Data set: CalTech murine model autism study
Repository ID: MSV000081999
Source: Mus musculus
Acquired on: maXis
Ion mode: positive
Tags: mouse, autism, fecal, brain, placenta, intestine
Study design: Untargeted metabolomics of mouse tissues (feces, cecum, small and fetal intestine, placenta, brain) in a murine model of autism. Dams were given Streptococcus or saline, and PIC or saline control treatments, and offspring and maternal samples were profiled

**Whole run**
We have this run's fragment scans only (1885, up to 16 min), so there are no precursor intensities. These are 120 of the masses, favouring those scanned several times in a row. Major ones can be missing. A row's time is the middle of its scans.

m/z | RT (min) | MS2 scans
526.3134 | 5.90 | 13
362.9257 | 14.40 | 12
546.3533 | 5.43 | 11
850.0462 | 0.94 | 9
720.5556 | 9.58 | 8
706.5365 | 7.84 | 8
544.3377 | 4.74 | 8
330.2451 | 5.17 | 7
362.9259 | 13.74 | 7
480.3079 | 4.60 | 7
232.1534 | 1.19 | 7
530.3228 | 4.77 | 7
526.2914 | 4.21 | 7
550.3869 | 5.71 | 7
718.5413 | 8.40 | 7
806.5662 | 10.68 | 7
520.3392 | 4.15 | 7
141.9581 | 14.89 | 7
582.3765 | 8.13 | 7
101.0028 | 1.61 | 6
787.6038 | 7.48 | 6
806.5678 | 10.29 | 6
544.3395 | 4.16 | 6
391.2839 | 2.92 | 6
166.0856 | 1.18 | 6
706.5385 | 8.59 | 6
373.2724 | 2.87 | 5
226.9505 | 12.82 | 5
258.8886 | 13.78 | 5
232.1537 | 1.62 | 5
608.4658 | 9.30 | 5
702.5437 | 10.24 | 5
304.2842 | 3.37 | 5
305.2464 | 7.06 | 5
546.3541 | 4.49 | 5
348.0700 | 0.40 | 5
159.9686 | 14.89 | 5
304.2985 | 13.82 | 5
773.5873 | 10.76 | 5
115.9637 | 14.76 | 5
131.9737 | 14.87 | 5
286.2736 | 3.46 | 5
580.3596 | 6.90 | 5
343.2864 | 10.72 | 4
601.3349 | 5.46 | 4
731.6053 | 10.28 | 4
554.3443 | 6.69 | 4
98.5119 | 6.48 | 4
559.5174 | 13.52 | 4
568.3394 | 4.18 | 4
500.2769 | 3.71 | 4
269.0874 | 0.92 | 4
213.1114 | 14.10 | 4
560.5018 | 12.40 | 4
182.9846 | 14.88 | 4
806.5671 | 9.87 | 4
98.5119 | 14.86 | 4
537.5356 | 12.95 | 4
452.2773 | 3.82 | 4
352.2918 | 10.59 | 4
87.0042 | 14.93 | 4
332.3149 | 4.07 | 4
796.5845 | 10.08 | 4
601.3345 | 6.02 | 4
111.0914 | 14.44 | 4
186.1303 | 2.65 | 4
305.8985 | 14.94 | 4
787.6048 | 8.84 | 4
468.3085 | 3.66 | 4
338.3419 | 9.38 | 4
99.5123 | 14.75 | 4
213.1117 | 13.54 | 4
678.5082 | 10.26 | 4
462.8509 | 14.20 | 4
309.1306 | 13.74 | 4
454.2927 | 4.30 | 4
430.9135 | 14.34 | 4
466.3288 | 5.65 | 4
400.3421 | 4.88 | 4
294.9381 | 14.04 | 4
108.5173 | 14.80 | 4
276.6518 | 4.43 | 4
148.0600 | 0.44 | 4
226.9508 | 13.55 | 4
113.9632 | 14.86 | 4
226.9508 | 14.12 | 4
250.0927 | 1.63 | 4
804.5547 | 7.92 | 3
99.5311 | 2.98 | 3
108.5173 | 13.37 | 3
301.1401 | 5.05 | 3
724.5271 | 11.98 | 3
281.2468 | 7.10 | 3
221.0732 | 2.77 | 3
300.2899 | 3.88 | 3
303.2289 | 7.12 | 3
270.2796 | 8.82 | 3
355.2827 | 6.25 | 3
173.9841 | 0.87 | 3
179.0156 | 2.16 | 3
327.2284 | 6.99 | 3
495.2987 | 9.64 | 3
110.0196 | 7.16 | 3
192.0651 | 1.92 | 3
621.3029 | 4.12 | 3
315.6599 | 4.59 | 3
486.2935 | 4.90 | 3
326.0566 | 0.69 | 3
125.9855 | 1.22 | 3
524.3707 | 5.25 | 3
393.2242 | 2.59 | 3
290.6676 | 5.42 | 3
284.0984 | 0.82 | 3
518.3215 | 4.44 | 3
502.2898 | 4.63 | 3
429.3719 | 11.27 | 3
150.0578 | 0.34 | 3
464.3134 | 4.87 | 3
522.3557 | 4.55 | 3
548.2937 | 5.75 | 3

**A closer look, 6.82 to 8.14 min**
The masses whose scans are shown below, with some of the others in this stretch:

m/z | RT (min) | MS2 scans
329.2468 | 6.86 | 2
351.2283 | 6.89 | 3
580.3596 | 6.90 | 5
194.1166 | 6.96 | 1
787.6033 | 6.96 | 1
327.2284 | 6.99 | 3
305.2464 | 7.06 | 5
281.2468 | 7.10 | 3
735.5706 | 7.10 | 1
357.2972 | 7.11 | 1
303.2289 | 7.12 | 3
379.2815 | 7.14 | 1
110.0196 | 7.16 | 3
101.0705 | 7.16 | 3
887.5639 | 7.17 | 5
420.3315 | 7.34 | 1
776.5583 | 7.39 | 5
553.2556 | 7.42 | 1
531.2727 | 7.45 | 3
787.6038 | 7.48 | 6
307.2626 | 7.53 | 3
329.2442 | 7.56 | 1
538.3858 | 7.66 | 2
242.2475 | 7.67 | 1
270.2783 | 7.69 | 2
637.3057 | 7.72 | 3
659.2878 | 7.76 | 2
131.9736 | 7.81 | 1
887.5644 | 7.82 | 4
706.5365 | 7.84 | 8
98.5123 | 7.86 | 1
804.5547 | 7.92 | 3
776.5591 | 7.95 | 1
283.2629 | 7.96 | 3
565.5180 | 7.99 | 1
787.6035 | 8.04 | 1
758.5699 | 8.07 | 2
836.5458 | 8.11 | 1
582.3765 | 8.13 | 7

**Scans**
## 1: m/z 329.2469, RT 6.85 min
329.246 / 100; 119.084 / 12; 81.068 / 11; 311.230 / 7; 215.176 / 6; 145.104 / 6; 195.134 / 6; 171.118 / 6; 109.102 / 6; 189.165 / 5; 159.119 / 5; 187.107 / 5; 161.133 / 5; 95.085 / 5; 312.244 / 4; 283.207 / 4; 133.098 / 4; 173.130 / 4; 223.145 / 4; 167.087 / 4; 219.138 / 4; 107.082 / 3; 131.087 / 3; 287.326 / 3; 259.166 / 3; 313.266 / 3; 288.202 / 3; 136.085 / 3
The ion is C22H33O2+.

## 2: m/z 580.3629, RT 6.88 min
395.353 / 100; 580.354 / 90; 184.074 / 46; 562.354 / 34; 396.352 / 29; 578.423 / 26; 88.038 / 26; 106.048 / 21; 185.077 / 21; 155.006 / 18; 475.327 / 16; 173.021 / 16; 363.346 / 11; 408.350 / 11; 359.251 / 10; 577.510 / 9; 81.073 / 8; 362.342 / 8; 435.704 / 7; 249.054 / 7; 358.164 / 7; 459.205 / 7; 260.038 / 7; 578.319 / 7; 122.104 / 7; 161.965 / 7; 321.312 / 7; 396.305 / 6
Mass differences fit H2O to 562.354. Small ions: 88.038 C3H6NO2+.

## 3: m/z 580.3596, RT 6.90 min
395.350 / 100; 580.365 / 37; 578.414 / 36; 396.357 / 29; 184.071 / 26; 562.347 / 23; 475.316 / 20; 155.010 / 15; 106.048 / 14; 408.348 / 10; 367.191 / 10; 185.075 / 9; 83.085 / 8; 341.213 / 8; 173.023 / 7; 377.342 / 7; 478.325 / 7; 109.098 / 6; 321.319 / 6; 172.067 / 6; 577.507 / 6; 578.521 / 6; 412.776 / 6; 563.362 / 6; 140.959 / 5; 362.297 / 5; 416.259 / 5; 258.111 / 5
Probably LPS 22:1, C28H54NO9P, as [M+H]+. Estimated probability 0.75.
Peaks: 83.085 C6H11+ | 140.959 CH2O6P+ | 155.010 C3H8O5P+ | 395.350 C25H47O3+ | 408.348 C25H46NO3+ | 475.316 C25H48O6P+ | 562.347 C28H53NO8P+ | 580.365 C28H55NO9P+ (precursor)

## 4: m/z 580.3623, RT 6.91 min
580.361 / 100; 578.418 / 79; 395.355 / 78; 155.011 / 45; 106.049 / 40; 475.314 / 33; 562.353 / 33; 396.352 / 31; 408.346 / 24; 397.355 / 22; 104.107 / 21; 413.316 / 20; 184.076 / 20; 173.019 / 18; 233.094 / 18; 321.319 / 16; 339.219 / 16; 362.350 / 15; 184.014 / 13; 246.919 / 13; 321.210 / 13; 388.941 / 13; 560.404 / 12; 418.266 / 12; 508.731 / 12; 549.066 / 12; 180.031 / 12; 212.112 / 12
The ion is C28H55NO9P+. A better scan would help confirm this.

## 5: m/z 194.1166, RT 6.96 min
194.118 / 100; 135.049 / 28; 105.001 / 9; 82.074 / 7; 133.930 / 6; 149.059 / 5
Tentative composition C11H16NO2+.

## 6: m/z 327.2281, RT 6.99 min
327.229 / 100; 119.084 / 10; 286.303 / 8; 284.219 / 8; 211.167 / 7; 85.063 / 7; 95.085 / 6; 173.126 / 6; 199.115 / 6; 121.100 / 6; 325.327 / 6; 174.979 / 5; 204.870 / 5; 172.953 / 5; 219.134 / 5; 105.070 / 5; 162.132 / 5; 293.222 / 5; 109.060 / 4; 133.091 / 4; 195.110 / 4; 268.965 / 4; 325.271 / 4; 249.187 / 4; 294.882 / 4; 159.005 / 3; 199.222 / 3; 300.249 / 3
Tentative composition C20H32NaO2+.

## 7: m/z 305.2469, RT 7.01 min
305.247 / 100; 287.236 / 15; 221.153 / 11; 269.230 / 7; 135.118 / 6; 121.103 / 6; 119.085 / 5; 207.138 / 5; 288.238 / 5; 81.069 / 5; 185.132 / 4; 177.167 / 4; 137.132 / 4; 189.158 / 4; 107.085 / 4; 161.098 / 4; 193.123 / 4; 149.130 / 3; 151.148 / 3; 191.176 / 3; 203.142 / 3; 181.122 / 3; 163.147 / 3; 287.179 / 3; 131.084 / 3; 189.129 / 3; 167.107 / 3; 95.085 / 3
The ion is C20H33O2+.

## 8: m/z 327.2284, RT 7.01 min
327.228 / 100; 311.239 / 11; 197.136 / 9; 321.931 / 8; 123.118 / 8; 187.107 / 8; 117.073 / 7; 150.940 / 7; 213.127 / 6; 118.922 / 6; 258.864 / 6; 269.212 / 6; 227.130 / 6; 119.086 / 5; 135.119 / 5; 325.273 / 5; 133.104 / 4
Tentative composition C20H32NaO2+. A better scan would help confirm this.

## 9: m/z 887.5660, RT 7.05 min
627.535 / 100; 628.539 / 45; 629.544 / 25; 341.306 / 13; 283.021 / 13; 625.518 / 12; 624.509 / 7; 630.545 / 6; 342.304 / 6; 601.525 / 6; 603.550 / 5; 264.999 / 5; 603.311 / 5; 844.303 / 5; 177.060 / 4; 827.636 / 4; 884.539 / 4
A weak lead: PI 38:4, C47H83O13P, [M+H]+. A better scan would help confirm this. Estimated probability 0.68.
Peaks: 283.021 C8H12O9P+ | 341.306 C21H41O3+ | 603.311 C26H52O13P+ | 603.550 C43H71O+ | 625.518 C41H69O4+ | 627.535 C41H71O4+

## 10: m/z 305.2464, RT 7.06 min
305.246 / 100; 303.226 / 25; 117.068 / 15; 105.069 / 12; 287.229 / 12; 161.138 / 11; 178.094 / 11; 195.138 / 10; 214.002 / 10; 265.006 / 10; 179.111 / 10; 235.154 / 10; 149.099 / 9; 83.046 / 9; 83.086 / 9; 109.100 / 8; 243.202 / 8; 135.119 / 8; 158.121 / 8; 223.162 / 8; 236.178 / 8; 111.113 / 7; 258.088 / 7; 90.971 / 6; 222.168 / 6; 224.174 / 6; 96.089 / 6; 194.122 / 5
Tentative composition C20H33O2+.

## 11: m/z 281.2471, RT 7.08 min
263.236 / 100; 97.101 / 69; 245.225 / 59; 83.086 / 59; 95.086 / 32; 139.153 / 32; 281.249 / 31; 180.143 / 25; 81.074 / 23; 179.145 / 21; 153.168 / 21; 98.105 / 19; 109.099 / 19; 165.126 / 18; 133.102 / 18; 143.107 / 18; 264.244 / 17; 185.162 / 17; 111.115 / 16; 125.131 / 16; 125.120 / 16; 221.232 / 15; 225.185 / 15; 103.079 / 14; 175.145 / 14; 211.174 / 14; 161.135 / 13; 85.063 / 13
The ion is C18H33O2+.

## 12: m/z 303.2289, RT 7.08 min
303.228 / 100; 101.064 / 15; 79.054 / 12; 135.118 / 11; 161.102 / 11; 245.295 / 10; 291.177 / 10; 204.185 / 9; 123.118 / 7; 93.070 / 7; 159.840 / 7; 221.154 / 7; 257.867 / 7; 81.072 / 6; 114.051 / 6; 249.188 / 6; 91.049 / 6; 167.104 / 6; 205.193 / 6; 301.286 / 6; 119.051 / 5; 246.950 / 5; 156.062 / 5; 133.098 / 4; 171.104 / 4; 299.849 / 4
Tentative composition C18H32NaO2+. A better scan would help confirm this.

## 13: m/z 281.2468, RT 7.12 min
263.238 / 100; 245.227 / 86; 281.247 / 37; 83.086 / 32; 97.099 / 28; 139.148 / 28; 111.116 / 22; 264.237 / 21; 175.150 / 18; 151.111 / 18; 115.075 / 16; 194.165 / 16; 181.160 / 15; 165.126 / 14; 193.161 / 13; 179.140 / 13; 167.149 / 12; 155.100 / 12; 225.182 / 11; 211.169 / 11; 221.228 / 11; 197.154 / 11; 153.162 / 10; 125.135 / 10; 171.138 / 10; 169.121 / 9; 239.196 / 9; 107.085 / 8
The ion is C18H33O2+. A better scan would help confirm this.

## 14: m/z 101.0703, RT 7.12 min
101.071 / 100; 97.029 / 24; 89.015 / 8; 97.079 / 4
Tentative composition C4H9N2O+. A better scan would help confirm this.

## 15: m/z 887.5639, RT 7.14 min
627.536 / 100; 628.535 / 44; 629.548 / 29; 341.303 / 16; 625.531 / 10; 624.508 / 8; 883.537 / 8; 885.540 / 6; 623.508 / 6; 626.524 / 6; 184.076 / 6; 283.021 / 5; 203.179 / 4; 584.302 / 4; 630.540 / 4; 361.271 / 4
The ion is C47H84O13P+.

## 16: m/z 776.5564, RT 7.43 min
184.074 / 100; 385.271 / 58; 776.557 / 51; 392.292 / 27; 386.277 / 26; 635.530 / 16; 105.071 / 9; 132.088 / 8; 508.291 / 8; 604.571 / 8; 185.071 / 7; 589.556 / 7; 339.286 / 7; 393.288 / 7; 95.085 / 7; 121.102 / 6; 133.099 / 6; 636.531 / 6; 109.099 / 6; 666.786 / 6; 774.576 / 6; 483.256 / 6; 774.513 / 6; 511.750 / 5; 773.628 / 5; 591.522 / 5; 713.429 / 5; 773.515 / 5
The ion is C45H79NO7P+. Estimated probability 0.98. Likely class: Glycerophospholipids.
Peaks: 95.085 C7H11+ | 776.557 C45H79NO7P+ (precursor)

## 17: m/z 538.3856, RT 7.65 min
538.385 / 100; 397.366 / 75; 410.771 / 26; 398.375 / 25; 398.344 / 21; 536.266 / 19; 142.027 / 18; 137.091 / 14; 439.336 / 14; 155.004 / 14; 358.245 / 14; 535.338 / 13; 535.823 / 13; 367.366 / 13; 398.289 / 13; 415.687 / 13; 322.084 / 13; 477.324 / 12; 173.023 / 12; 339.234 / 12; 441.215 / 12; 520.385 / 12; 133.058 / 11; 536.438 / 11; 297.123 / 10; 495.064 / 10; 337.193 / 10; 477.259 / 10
[M+H]+ of LPE 22:0, C27H56NO7P (rule-based lipid annotation).
Peaks: 142.027 C2H9NO4P+ | 397.366 C25H49O3+ | 538.385 C27H57NO7P+ (precursor)

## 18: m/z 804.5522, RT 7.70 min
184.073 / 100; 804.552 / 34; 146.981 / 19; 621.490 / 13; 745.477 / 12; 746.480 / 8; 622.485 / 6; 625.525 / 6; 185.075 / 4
[M+H]+ of PC 38:7, C46H78NO8P. Estimated probability 0.91.
Peaks: 184.073 C5H15NO4P+ | 621.490 C44H63NO+• | 745.477 C43H70O8P+ | 804.552 C46H79NO8P+ (precursor)

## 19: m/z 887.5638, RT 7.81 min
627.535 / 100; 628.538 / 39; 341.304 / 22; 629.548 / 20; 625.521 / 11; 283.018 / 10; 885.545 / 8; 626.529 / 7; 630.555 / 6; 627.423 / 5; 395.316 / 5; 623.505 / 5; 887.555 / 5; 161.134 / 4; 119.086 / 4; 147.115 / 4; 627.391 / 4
Ion C47H84O13P+, likely [M+H]+ of C47H83O13P; structure open. Estimated probability 0.93. Likely class: Glycerophospholipids.
Peaks: 119.086 C9H11+ | 341.304 C21H41O3+ | 623.505 C34H71O9+ | 627.423 C31H64O10P+ | 627.535 C41H71O4+ | 629.548 C41H73O4+ | 887.555 C47H84O13P+ (precursor)

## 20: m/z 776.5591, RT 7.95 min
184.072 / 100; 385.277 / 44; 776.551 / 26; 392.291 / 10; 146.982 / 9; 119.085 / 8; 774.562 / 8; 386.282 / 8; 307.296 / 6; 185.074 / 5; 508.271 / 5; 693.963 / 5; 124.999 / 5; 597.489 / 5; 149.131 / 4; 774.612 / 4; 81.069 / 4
The ion is C45H79NO7P+. Estimated probability 1.00. Likely class: Glycerophospholipids.
Peaks: 81.069 C6H9+ | 119.085 C9H11+ | 124.999 C2H6O4P+ | 149.131 C11H17+ | 184.072 C5H15NO4P+ | 392.291 C20H43NO4P+ | 776.551 C45H79NO7P+ (precursor)

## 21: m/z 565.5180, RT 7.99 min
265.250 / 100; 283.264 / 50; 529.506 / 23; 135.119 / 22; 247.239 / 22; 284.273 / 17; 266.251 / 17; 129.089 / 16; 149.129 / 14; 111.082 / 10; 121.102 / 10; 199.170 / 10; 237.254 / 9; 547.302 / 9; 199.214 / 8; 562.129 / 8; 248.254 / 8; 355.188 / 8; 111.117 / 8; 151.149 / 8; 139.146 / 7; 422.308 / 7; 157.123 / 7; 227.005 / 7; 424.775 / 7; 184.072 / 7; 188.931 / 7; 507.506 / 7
The ion is C36H69O4+.

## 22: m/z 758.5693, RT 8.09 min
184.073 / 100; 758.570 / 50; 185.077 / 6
[M+H]+ of PC 34:2, C42H80NO8P (rule-based lipid annotation).
Peaks: 184.073 C5H15NO4P+ | 758.570 C42H81NO8P+ (precursor)

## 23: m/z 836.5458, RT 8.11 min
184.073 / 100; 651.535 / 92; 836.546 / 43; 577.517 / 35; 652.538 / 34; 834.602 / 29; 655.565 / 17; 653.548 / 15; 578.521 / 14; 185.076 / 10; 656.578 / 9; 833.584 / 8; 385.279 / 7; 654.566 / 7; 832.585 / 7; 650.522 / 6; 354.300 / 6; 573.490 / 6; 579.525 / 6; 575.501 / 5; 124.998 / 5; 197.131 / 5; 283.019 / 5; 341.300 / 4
phosphatidylserine; PS 40:6; C46H78NO10P; [M+H]+.
Peaks: 197.131 C15H17+ | 283.019 C8H12O9P+ | 354.300 C21H40NO3+ | 575.501 C37H67O4+ | 577.517 C37H69O4+ | 651.535 C43H71O4+ | 653.548 C43H73O4+ | 655.565 C43H75O4+ | 836.546 C46H79NO10P+ (precursor)

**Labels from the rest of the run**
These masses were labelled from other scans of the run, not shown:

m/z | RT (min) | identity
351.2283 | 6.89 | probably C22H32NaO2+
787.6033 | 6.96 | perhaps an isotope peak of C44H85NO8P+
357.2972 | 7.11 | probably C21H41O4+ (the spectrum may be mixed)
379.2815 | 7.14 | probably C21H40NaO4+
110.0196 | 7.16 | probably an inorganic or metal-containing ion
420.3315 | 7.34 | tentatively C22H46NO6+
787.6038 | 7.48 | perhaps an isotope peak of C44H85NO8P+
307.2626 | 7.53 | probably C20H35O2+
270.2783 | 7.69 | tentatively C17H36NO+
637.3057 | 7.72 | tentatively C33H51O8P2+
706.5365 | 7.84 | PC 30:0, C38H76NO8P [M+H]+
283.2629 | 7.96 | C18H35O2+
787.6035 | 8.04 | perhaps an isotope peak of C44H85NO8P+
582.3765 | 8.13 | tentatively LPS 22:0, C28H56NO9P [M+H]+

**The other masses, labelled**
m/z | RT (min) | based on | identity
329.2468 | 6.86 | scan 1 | probably C22H33O2+
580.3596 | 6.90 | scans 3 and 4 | likely LPS 22:1, C28H54NO9P [M+H]+
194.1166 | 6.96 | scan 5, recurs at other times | tentatively C11H16NO2+ (perhaps background, or a peak's tail)
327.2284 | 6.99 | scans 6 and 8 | tentatively C20H32NaO2+
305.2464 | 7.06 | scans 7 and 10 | probably C20H33O2+
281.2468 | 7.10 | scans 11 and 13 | probably C18H33O2+
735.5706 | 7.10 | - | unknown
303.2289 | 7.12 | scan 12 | tentatively C18H32NaO2+
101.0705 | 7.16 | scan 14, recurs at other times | tentatively C4H9N2O+ (perhaps background, or a peak's tail)
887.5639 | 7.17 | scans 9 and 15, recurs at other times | tentatively PI 38:4, C47H83O13P [M+H]+ (perhaps background, or a peak's tail)
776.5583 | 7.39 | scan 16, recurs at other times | C45H79NO7P+ (perhaps background, or a peak's tail)
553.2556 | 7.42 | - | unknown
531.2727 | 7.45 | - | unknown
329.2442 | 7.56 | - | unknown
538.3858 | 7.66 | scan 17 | LPE 22:0, C27H56NO7P [M+H]+
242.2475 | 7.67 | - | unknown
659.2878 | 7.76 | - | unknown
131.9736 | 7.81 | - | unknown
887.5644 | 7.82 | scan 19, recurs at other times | probably C47H83O13P [M+H]+ (perhaps background, or a peak's tail)
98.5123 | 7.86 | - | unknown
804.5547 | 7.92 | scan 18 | PC 38:7, C46H78NO8P [M+H]+
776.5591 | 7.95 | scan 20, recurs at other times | C45H79NO7P+ (perhaps background, or a peak's tail)
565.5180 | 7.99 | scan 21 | probably C36H69O4+
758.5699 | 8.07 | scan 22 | PC 34:2, C42H80NO8P [M+H]+
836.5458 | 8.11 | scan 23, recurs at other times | PS 40:6, C46H78NO10P [M+H]+ (perhaps background, or a peak's tail)